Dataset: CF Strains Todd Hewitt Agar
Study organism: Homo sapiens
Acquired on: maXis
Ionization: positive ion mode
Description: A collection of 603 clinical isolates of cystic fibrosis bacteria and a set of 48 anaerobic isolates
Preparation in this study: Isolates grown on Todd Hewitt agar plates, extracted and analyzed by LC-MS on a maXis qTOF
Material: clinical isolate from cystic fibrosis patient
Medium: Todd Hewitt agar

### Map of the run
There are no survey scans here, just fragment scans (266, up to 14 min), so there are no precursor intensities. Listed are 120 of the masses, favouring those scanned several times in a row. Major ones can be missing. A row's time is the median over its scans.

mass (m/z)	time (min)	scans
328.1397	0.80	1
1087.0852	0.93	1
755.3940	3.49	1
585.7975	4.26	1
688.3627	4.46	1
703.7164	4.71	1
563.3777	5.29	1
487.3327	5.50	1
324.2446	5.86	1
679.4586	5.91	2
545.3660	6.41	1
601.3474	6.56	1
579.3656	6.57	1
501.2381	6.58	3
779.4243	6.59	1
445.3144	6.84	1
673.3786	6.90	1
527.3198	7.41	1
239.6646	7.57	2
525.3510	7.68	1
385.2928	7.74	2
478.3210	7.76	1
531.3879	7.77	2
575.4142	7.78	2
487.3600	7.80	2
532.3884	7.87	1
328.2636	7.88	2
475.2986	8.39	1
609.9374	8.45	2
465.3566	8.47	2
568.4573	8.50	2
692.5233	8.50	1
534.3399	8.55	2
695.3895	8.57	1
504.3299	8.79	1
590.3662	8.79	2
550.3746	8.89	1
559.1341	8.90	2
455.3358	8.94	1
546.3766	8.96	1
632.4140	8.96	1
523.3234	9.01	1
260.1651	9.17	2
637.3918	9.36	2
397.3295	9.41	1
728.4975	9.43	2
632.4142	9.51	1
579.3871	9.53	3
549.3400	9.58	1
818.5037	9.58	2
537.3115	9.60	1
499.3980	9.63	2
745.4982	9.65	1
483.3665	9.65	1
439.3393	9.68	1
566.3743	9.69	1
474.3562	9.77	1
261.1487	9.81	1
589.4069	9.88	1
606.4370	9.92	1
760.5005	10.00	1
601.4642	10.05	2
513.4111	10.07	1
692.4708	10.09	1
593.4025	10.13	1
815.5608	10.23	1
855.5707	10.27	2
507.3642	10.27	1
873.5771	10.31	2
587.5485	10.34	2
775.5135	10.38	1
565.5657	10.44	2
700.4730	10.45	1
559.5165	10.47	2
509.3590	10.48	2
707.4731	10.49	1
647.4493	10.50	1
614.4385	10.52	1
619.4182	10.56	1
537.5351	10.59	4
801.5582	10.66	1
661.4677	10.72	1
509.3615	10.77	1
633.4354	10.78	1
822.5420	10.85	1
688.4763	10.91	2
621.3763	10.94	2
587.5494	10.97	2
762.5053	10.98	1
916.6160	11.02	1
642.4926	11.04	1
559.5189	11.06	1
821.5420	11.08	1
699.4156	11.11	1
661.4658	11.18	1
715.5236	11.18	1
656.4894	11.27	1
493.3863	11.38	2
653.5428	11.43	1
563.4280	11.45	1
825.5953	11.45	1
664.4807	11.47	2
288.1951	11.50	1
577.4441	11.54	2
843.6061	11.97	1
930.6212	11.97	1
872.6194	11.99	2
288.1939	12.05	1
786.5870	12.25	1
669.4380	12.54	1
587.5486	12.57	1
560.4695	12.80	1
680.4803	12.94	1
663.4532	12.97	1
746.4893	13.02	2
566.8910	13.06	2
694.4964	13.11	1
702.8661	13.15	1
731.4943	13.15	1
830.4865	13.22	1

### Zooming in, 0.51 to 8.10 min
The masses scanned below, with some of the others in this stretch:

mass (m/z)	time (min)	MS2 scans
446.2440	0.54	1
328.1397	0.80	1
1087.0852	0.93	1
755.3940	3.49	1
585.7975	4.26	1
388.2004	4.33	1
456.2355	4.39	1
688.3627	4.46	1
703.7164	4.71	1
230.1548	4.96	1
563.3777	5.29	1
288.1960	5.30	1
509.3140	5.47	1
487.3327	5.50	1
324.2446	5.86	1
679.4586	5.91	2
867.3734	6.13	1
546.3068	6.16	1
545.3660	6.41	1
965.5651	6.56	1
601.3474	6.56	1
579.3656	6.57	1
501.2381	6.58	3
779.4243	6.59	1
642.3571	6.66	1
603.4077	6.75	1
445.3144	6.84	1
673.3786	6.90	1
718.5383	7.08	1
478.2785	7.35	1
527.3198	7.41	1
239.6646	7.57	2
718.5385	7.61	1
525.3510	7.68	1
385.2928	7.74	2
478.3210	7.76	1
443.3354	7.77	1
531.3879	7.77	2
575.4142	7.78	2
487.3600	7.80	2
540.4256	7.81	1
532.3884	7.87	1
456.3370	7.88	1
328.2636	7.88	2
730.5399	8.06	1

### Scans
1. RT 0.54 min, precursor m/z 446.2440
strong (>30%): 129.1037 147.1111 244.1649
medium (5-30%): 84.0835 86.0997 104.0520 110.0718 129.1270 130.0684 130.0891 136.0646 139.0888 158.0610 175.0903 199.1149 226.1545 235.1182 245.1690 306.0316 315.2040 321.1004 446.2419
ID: Ion C19H36N5O5S+, likely [M+H]+ of C19H35N5O5S; structure open. Estimated probability 0.92.
Structure candidates for C19H35N5O5S [M+H]+, most likely first:
  CSCCC(N)C(=O)NC(C)C(=O)N1CCCC1C(=O)NC(CCCCN)C(=O)O (in silico): 21%
  something else: 79%
Assigned peaks:
  104.0520 C4H10NS+
  110.0718 C5H8N3+
  129.1270 C8H17O+
  130.0684 C6H12NS+
  175.0903 C7H15N2OS+
  199.1149 C11H19OS+
  226.1545 C11H20N3O2+
  235.1182 C11H15N4O2+
  244.1649 C11H22N3O3+

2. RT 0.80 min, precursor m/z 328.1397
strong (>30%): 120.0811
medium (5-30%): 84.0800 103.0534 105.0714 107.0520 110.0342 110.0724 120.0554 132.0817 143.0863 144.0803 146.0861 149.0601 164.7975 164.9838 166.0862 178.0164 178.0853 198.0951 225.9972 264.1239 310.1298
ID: Best ion formula, uncertain: C15H22NO7+. Estimated probability 0.58.
Assigned peaks:
  84.0800 C5H10N+
  103.0534 C8H7+
  120.0811 C8H10N+
  132.0817 C9H10N+
  143.0863 C11H11+
  144.0803 C10H10N+
  149.0601 C9H9O2+
  166.0862 C9H12NO2+
  178.0853 C10H12NO2+
  198.0951 C6H16NO6+
  264.1239 C14H18NO4+
  310.1298 C15H20NO6+

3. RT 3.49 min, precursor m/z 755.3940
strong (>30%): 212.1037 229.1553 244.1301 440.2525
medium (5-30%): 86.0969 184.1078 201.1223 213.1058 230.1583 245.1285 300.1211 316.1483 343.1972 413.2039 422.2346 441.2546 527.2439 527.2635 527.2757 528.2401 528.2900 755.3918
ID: Ion C33H55N8O12+, likely [M+H]+ of C33H54N8O12; structure open. Estimated probability 0.93.
Assigned peaks:
  86.0969 C5H12N+
  184.1078 C8H14N3O2+
  201.1223 C9H17N2O3+
  229.1553 C11H21N2O3+
  245.1285 C14H17N2O2+
  755.3918 C33H55N8O12+ precursor

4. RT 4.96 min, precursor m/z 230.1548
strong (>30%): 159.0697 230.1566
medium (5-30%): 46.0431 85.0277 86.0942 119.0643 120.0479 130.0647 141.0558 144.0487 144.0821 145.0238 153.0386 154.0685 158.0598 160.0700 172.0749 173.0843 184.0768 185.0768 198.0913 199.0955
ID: Ion C15H20NO+, likely [M+H]+ of C15H19NO; structure open. Much of the strong signal is not assigned to this ion.

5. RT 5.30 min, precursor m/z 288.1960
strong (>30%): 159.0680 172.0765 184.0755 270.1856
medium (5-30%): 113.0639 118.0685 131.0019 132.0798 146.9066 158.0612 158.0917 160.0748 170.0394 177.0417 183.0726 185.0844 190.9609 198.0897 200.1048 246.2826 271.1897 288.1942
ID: Precursor loses H2O to 270.1856. Candidate ion formulas, none certain: C18H26NO2+, score 0.95. If right, neutral C18H25NO2, [M+H]+. Under C18H26NO2+: fragments: 270.1856 C18H24NO+, 200.1048 C13H14NO+, 172.0765 C11H10NO+, 160.0748 C10H10NO+, 132.0798 C9H10N+. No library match.

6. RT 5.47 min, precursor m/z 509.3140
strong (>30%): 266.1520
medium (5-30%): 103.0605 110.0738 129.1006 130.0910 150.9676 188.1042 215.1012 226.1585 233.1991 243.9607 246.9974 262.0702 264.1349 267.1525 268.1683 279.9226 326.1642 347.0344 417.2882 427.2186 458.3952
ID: Best ion formula, uncertain: C32H42N2NaO2+. A better scan would help confirm this. Estimated probability 0.89.
Assigned peaks:
  129.1006 C6H13N2O+
  188.1042 C10H15NNaO+
  226.1585 C16H20N+
  264.1349 C16H19NNaO+

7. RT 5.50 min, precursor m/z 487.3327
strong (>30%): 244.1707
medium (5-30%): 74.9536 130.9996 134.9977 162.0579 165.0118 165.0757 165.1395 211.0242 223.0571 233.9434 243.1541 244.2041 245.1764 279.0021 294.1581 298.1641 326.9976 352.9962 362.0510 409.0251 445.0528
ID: Best ion formula, uncertain: C32H43N2O2+. A better scan would help confirm this.

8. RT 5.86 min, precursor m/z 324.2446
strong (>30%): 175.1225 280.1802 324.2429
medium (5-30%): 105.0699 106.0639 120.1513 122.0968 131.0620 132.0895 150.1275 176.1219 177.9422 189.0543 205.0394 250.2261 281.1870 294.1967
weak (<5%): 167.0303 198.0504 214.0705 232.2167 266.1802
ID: Tentatively 4-[4-(diethylamino)benzenecarboximidoyl]-N,N-diethylaniline, CCN(CC)c1ccc(C(=N)c2ccc(N(CC)CC)cc2)cc1 (C21H29N3, [M+H]+). Estimated probability 0.70.
Structure candidates for C21H29N3 [M+H]+, most likely first:
  4-[4-(diethylamino)benzenecarboximidoyl]-N,N-diethylaniline, CCN(CC)c1ccc(C(=N)c2ccc(N(CC)CC)cc2)cc1: 70%
  something else: 30%
Assigned peaks:
  105.0699 C8H9+
  106.0639 C7H8N+
  122.0968 C8H12N+
  150.1275 C10H16N+
  175.1225 C11H15N2+
  280.1802 C18H22N3+
  294.1967 C19H24N3+
  324.2429 C21H30N3+ precursor

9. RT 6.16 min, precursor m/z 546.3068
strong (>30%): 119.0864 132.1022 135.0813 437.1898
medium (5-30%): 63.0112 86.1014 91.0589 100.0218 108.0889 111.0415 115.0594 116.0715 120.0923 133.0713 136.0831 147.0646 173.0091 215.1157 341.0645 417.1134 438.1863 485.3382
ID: Fragments with one fitting formula: 132.1022 C6H14NO2+, 119.0864 C9H11+, 116.0715 C5H10NO2+. No formula scored well. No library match.

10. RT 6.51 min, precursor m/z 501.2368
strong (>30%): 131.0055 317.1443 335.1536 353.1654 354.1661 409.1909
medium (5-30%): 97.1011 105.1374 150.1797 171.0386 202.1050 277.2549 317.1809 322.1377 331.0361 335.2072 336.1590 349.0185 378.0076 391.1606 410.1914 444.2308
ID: Fragments with one fitting formula: 171.0386 C6H7N2O4+, 97.1011 C7H13+. No formula scored well. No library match.

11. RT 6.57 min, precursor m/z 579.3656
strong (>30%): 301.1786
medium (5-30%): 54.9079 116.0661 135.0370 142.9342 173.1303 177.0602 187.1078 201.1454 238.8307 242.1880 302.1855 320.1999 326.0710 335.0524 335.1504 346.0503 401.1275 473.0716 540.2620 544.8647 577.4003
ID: Best ion formula, uncertain: C34H52NaO6+. Estimated probability 0.74.
Assigned peaks:
  187.1078 C11H16NaO+
  335.1504 C18H23O6+

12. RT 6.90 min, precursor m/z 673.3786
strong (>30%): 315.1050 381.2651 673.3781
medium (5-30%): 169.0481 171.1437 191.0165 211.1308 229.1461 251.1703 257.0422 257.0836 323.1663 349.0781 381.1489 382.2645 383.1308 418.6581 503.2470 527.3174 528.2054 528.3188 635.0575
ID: Best ion formula, uncertain: C32H58NaO13+. Estimated probability 0.58.
Structure candidates for C32H58O13 [M+Na]+, most likely first:
  Rha-Rha-C10-C10, CCCCCCCC(CC(=O)O)OC(=O)CC(CCCCCCC)OC1OC(C)C(O)C(O)C1OC1OC(C)C(O)C(O)C1O: 38%
  CCCCCCCC(CC(=O)O)OC(=O)CC(CCCCCCC)OC1OC(C)C(O)C(OC2OC(C)C(O)C(O)C2O)C1O: 6%
  CCCCCC(C)C(CC(=O)O)OC(=O)CC(OC1OC(C)C(O)C(O)C1OC1OC(C)C(O)C(O)C1O)C(C)CCCCC: 4%
  something else: 52%
Assigned peaks:
  169.0481 C8H9O4+
  323.1663 C14H27O8+
  349.0781 C13H17O11+
  381.1489 C17H26NaO8+
  381.2651 C22H37O5+
  383.1308 C16H24NaO9+
  527.3174 C26H48NaO9+
  673.3781 C32H58NaO13+ precursor

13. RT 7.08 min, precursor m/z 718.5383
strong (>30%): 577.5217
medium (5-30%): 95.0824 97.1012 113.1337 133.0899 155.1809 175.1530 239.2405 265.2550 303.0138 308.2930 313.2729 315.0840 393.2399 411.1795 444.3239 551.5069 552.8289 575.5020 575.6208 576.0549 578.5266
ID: Level 3: PE 34:1 | C39H76NO8P | [M+H]+.
Assigned peaks:
  97.1012 C7H13+
  308.2930 C20H38NO+
  313.2729 C19H37O3+
  444.3239 C24H47NO4P+
  575.5020 C37H67O4+
  577.5217 C37H69O4+

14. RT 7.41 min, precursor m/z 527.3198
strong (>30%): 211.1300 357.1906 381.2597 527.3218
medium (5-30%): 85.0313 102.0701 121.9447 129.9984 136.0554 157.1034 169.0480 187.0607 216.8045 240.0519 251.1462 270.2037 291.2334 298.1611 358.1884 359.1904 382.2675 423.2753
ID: [M+Na]+ of C26H48O9; probably Rha-C10-C10, CCCCCCCC(CC(=O)O)OC(=O)CC(CCCCCCC)OC1OC(C)C(O)C(O)C1O or a near isomer. Estimated probability 0.76.
Assigned peaks:
  169.0480 C8H9O4+
  187.0607 C8H11O5+
  211.1300 C10H20NaO3+
  251.1462 C11H23O6+
  357.1906 C18H29O7+
  381.2597 C20H38NaO5+
  423.2753 C24H39O6+
  527.3218 C26H48NaO9+ precursor

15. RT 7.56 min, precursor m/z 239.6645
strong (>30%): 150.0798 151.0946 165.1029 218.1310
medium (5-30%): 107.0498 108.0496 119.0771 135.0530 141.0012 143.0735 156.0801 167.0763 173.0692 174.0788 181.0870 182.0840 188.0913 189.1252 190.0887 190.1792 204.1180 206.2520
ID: No formula scored well. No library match.

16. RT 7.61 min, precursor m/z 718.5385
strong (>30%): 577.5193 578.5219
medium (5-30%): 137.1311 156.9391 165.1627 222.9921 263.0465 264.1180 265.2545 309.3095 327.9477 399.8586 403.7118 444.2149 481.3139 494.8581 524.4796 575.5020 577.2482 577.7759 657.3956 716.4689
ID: phosphatidylethanolamine; PE 34:1; C39H76NO8P; [M+H]+.
Assigned peaks:
  137.1311 C10H17+
  165.1627 C12H21+
  524.4796 C36H62NO+
  575.5020 C37H67O4+
  577.5193 C37H69O4+
  578.5219 C33H73NO4P+

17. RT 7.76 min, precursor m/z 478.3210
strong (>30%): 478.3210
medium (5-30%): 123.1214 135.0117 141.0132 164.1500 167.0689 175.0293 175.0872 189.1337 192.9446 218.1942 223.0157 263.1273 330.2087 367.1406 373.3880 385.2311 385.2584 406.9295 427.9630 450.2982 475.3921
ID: Best ion formula, uncertain: C33H40N3+. A better scan would help confirm this.

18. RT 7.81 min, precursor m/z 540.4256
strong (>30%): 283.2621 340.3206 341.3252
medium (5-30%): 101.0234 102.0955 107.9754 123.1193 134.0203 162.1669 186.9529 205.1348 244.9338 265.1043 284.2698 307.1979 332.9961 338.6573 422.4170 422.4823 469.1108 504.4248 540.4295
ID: Best ion formula, uncertain: C31H58NO6+. Estimated probability 0.84.
Assigned peaks:
  101.0234 C4H5O3+
  265.1043 C14H17O5+
  283.2621 C18H35O2+
  340.3206 C21H42NO2+
  540.4295 C31H58NO6+ precursor

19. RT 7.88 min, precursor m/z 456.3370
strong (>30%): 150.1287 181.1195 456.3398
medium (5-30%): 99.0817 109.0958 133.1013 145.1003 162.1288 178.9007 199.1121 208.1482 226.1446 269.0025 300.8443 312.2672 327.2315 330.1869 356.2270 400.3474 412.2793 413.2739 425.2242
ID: Best ion formula, uncertain: C31H42N3+. A better scan would help confirm this.

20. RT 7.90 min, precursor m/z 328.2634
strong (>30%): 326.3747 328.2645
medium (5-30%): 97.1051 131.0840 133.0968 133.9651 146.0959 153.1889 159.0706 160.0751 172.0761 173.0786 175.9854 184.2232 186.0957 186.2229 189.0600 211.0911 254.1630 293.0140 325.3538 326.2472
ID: Best ion formula, uncertain: C22H34NO+.

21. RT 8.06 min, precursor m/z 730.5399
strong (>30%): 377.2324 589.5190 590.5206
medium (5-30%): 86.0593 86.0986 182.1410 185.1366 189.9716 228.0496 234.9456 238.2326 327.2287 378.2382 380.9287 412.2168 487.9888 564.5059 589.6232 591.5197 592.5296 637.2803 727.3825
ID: phosphatidylethanolamine; PE 35:2; C40H76NO8P; [M+H]+.
Assigned peaks:
  86.0593 C4H8NO+
  377.2324 C22H33O5+
  564.5059 C32H71NO4P+
  589.5190 C38H69O4+
  590.5206 C34H73NO4P+
  592.5296 C37H70NO4+

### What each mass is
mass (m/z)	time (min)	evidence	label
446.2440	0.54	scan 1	probably C19H35N5O5S [M+H]+
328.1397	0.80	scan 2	tentatively C15H22NO7+
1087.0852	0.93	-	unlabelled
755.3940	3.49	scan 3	probably C33H54N8O12 [M+H]+
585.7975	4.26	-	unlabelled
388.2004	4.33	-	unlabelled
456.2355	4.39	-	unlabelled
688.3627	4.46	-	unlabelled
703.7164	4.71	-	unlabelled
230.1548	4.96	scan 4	probably C15H19NO [M+H]+ (the spectrum may be mixed)
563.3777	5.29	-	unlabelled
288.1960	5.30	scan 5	unlabelled
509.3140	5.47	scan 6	tentatively C32H42N2NaO2+
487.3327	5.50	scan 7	tentatively C32H43N2O2+
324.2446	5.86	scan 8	tentatively 4-[4-(diethylamino)benzenecarboximidoyl]-N,N-diethylaniline, C21H29N3 [M+H]+, usually a lab contaminant
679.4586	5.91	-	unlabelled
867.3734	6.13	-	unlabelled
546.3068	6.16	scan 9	unlabelled
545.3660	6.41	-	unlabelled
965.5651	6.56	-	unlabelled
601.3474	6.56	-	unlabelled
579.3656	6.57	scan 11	tentatively C34H52NaO6+
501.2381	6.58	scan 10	unlabelled
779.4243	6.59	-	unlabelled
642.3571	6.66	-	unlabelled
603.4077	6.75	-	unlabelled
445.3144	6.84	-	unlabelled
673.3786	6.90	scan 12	tentatively C32H58NaO13+
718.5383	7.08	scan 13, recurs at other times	PE 34:1, C39H76NO8P [M+H]+ (perhaps background, or a peak's tail)
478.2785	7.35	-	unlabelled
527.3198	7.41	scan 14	likely Rha-C10-C10 or an isomer, C26H48O9 [M+Na]+
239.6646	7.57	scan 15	unlabelled
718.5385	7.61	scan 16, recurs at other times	PE 34:1, C39H76NO8P [M+H]+ (perhaps background, or a peak's tail)
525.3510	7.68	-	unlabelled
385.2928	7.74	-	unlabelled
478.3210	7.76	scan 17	tentatively C33H40N3+
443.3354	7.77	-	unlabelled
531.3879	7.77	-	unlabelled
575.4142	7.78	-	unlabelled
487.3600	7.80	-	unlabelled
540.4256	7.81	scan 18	tentatively C31H58NO6+
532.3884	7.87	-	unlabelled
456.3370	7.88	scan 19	tentatively C31H42N3+
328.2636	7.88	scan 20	tentatively C22H34NO+
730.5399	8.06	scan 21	PE 35:2, C40H76NO8P [M+H]+